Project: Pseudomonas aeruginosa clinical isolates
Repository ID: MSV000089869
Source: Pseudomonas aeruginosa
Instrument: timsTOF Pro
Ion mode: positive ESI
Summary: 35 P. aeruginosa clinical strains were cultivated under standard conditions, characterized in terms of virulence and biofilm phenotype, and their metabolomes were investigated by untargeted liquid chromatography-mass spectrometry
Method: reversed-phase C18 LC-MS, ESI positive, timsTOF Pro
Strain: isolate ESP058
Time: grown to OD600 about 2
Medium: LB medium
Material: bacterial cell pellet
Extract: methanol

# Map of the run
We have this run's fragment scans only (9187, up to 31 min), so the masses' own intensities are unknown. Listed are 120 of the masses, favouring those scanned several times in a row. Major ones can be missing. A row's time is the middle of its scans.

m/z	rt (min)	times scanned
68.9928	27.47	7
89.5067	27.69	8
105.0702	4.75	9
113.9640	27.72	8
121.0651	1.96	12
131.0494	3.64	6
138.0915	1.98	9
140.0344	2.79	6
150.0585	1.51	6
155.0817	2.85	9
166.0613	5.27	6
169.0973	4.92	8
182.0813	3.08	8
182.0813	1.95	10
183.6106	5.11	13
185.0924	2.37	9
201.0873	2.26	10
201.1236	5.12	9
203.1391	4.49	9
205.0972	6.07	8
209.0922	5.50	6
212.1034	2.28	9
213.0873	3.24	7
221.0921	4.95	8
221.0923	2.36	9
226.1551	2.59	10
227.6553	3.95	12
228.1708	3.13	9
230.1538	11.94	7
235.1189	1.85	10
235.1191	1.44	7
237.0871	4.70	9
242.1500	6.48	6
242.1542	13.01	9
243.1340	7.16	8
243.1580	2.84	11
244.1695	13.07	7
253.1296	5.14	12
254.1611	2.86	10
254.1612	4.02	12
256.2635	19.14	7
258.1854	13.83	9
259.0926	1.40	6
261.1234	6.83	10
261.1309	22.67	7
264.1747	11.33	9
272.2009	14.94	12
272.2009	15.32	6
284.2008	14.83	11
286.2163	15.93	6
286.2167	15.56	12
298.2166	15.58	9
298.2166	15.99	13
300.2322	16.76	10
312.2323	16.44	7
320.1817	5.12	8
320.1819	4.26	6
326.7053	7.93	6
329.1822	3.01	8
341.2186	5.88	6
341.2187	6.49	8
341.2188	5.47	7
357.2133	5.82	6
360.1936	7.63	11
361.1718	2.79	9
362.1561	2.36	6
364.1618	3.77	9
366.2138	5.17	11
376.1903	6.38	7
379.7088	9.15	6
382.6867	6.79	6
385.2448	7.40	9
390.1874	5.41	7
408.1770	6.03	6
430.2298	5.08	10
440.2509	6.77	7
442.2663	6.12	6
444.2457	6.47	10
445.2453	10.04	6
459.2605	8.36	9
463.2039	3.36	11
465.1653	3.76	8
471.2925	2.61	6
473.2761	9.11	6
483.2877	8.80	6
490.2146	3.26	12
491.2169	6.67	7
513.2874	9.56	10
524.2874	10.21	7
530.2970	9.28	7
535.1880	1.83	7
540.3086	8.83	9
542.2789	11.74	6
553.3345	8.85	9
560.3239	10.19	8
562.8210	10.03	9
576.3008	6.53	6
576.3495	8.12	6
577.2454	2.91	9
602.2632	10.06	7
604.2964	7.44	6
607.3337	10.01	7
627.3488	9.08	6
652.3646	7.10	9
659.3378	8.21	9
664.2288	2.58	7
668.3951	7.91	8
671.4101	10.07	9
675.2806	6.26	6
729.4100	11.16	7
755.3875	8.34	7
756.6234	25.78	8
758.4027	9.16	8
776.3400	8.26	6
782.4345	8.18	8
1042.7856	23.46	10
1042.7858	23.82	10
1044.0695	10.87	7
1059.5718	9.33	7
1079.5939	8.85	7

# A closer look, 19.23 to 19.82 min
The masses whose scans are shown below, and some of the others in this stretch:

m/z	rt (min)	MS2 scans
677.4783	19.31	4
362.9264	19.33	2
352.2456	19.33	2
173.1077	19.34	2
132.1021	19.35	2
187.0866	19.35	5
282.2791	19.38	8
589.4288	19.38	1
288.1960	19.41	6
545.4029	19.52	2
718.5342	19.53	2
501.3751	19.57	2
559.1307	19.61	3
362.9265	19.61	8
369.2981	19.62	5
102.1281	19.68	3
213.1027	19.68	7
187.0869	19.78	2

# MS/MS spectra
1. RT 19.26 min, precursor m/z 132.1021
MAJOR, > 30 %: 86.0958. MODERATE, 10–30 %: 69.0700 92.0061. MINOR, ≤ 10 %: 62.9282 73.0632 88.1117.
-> Assigned ions: 88.1117 C5H14N+, 86.0958 C5H12N+, 69.0700 C5H9+. Ion C6H14NO2+, likely [M+H]+ of C6H13NO2; structure open. Confidence 0.98.
Structure candidates for C6H13NO2 [M+H]+, most likely first: Leucine, CC(C)CC(N)C(=O)O (0.26) | Isoleucine, CCC(C)C(N)C(=O)O (0.08) | not listed (0.66)

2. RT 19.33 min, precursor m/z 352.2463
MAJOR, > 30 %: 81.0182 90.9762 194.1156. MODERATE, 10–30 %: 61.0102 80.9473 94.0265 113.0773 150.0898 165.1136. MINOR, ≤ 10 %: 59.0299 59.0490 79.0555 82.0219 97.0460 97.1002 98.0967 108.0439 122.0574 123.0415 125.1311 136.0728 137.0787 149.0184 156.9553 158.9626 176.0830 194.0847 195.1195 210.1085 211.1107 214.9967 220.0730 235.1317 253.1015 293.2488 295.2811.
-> Ion C18H35NNaO4+, likely [M+Na]+ of C18H35NO4; structure open. A better scan would help confirm this. Confidence 0.71.
Structure candidates for C18H35NO4 [M+Na]+, most likely first: CCCCCCCCC1OOC(CCCCCCCC(N)=O)O1 (in silico) (0.11) | not listed (0.89)

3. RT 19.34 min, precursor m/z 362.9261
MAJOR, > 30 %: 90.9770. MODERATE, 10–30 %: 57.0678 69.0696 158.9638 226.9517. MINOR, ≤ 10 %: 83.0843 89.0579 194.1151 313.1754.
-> Likely salt cluster ion. Confidence 0.94.

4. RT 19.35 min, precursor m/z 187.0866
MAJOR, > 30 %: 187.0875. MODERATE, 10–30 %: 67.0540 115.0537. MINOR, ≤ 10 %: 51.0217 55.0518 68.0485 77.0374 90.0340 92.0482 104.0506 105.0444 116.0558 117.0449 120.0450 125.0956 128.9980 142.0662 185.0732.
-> Assigned ions: 115.0537 C9H7+, 104.0506 C7H6N+, 67.0540 C5H7+. Ion C11H11N2O+, likely [M+H]+ of C11H10N2O; structure open. Confidence 0.95.
Structure candidates for C11H10N2O [M+H]+, most likely first: Deoxyvasicinone, O=c1c2ccccc2nc2n1CCC2 (0.24) | 2-(3-phenyl-4,5-dihydro-1,2-oxazol-5-yl)acetonitrile, N#CCC1CC(c2ccccc2)=NO1 (0.03) | naphthalen-1-ylurea, NC(=O)Nc1cccc2ccccc12 (0.03) | not listed (0.70)

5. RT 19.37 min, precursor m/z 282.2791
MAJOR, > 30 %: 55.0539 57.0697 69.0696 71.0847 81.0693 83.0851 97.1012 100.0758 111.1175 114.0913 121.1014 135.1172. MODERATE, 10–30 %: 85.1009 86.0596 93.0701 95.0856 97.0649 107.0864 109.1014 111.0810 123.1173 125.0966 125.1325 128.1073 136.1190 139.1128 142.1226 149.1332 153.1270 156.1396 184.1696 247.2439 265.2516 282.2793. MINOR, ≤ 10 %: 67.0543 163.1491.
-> Neutral losses: NH3 to 265.2516. Fragments: 114.0913 C6H12NO+, 100.0758 C5H10NO+, 97.1012 C7H13+, 83.0851 C6H11+, 69.0696 C5H9+, 57.0697 C4H9+. Ion C18H36NO+, likely [M+H]+ of C18H35NO; structure open. Confidence 0.72.

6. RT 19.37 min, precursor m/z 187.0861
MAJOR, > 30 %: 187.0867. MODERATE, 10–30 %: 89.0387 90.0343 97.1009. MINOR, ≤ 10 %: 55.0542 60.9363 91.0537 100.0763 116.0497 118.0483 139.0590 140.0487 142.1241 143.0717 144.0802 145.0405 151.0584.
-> Neutral losses: HNCO to 144.0802. Ion C11H11N2O+, likely [M+H]+ of C11H10N2O; structure open. A better scan would help confirm this. Confidence 0.86.
Structure candidates for C11H10N2O [M+H]+, most likely first: Deoxyvasicinone, O=c1c2ccccc2nc2n1CCC2 (0.35) | 1,2,3,9-tetrahydropyrrolo[2,3-b]quinolin-4-one, O=c1c2c([nH]c3ccccc13)NCC2 (0.03) | not listed (0.62)

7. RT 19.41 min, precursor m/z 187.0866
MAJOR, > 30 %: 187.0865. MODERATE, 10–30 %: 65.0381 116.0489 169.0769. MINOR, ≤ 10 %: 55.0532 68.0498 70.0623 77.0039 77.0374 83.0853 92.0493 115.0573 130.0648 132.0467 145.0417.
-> Peaks explained: 169.0769 C11H9N2+, 116.0489 C8H6N+, 65.0381 C5H5+. Ion C11H11N2O+, likely [M+H]+ of C11H10N2O; structure open. Confidence 0.93.
Structure candidates for C11H10N2O [M+H]+, most likely first: Deoxyvasicinone, O=c1c2ccccc2nc2n1CCC2 (0.43) | 1,3-dihydro-[1,4]oxazepino[4,3-a]benzimidazole, C1=Cn2c(nc3ccccc32)COC1 (0.04) | OC1c2ccccc2N=C2CC=CN21 (in silico) (0.03) | not listed (0.50)

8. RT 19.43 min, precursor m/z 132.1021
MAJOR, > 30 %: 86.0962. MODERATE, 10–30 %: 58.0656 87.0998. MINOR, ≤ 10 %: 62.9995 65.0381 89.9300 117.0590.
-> Peaks explained: 86.0962 C5H12N+, 65.0381 C5H5+, 58.0656 C3H8N+. Ion C6H14NO2+, likely [M+H]+ of C6H13NO2; structure open. Confidence 0.96. Class: Carboxylic acids and derivatives.
Structure candidates for C6H13NO2 [M+H]+, most likely first: Leucine, CC(C)CC(N)C(=O)O (0.24) | Isoleucine, CCC(C)C(N)C(=O)O (0.06) | not listed (0.70)

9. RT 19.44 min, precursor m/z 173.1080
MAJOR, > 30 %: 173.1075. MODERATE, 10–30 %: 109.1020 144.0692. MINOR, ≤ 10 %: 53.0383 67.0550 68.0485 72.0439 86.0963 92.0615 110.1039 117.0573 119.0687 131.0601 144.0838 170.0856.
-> Neutral losses: C3H6 to 131.0601. Best ion formula, uncertain: C11H13N2+. A better scan would help confirm this.

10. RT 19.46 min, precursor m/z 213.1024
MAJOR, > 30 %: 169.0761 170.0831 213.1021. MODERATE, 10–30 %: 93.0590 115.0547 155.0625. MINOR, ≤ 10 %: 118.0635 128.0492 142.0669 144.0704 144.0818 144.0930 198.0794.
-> Ion C13H13N2O+, likely [M+H]+ of C13H12N2O; structure open. A better scan would help confirm this. Confidence 0.87.
Structure candidates for C13H12N2O [M+H]+, most likely first: Harmine, COc1ccc2c(c1)[nH]c1c(C)nccc12 (0.35) | 6-Methoxyharman, COc1ccc2[nH]c3c(C)nccc3c2c1 (0.08) | not listed (0.57)

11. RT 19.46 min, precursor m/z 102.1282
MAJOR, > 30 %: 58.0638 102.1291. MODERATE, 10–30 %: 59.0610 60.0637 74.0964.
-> Neutral losses: C2H4 to 74.0964. Best ion formula, uncertain: C6H16N+.

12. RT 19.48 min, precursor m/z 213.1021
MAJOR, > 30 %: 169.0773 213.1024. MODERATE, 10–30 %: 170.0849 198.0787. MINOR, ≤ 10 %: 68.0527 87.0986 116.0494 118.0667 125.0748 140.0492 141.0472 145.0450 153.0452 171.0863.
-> Composition C13H13N2O+; not identified further. A better scan would help confirm this.

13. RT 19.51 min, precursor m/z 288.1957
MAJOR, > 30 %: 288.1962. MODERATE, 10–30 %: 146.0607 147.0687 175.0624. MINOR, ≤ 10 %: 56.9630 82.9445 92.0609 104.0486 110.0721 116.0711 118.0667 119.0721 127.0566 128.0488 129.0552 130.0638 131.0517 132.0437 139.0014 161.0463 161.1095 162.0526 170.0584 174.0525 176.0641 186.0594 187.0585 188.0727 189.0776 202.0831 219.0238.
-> Composition C18H26NO2+; not identified further. A better scan would help confirm this. Confidence 0.96.

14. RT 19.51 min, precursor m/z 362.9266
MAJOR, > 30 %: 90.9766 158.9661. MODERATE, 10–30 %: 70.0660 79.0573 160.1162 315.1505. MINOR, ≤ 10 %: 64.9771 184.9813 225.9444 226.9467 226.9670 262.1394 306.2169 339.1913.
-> Likely salt cluster ion. Confidence 0.80.

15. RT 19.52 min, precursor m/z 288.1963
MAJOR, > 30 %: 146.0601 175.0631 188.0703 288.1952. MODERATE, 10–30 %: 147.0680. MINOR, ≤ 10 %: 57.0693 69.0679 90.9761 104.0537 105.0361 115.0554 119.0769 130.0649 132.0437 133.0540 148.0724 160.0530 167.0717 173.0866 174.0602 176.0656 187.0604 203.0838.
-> Composition C18H26NO2+; not identified further. A better scan would help confirm this. Confidence 0.96.

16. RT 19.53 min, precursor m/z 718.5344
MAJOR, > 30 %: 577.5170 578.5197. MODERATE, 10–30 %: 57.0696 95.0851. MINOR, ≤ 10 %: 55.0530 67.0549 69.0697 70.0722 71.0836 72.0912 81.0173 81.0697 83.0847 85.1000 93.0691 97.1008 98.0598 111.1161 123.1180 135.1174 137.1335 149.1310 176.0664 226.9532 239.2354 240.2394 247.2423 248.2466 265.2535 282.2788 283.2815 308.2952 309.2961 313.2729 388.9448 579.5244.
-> Assigned ions: 577.5170 C37H69O4+, 57.0696 C4H9+. Fragments are those of a phosphatidylethanolamine. Mass fits PE 34:1, C39H76NO8P, as [M+H]+. Sum composition; the individual chains are not resolved.

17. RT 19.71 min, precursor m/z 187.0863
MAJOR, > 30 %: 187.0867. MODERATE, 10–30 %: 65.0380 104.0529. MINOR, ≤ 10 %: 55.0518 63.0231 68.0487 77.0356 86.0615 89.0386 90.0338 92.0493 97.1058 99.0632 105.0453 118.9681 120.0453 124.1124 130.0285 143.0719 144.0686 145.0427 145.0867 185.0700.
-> Peaks explained: 120.0453 C7H6NO+, 105.0453 C6H5N2+, 92.0493 C6H6N+, 89.0386 C7H5+, 68.0487 C4H6N+, 65.0380 C5H5+. Ion C11H11N2O+, likely [M+H]+ of C11H10N2O; structure open.

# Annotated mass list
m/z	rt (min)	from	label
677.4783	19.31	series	probably an ethoxylated polymer, one of a series with steps of C2H4O
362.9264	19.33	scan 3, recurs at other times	probably a salt cluster ion (perhaps background, or a peak's tail)
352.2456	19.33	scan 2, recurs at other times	probably C18H35NO4 [M+Na]+ (perhaps background, or a peak's tail)
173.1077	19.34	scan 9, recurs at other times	tentatively C11H13N2+ (perhaps background, or a peak's tail)
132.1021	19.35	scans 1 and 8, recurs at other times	probably C6H13NO2 [M+H]+ (perhaps background, or a peak's tail)
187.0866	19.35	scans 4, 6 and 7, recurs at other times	probably C11H10N2O [M+H]+ (perhaps background, or a peak's tail)
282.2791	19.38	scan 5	probably C18H35NO [M+H]+
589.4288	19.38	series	probably an ethoxylated polymer, one of a series with steps of C2H4O
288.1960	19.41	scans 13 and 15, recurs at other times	probably C18H26NO2+ (perhaps background, or a peak's tail)
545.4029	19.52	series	probably an ethoxylated polymer, one of a series with steps of C2H4O
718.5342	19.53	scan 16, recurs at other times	PE 34:1, C39H76NO8P [M+H]+ (perhaps background, or a peak's tail)
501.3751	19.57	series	probably an ethoxylated polymer, one of a series with steps of C2H4O
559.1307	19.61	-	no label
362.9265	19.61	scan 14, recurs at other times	probably a salt cluster ion (perhaps background, or a peak's tail)
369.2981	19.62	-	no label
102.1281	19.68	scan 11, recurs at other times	tentatively C6H16N+ (perhaps background, or a peak's tail)
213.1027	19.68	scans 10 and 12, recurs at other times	probably C13H12N2O [M+H]+ (perhaps background, or a peak's tail)
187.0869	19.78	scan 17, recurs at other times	probably C11H10N2O [M+H]+ (perhaps background, or a peak's tail)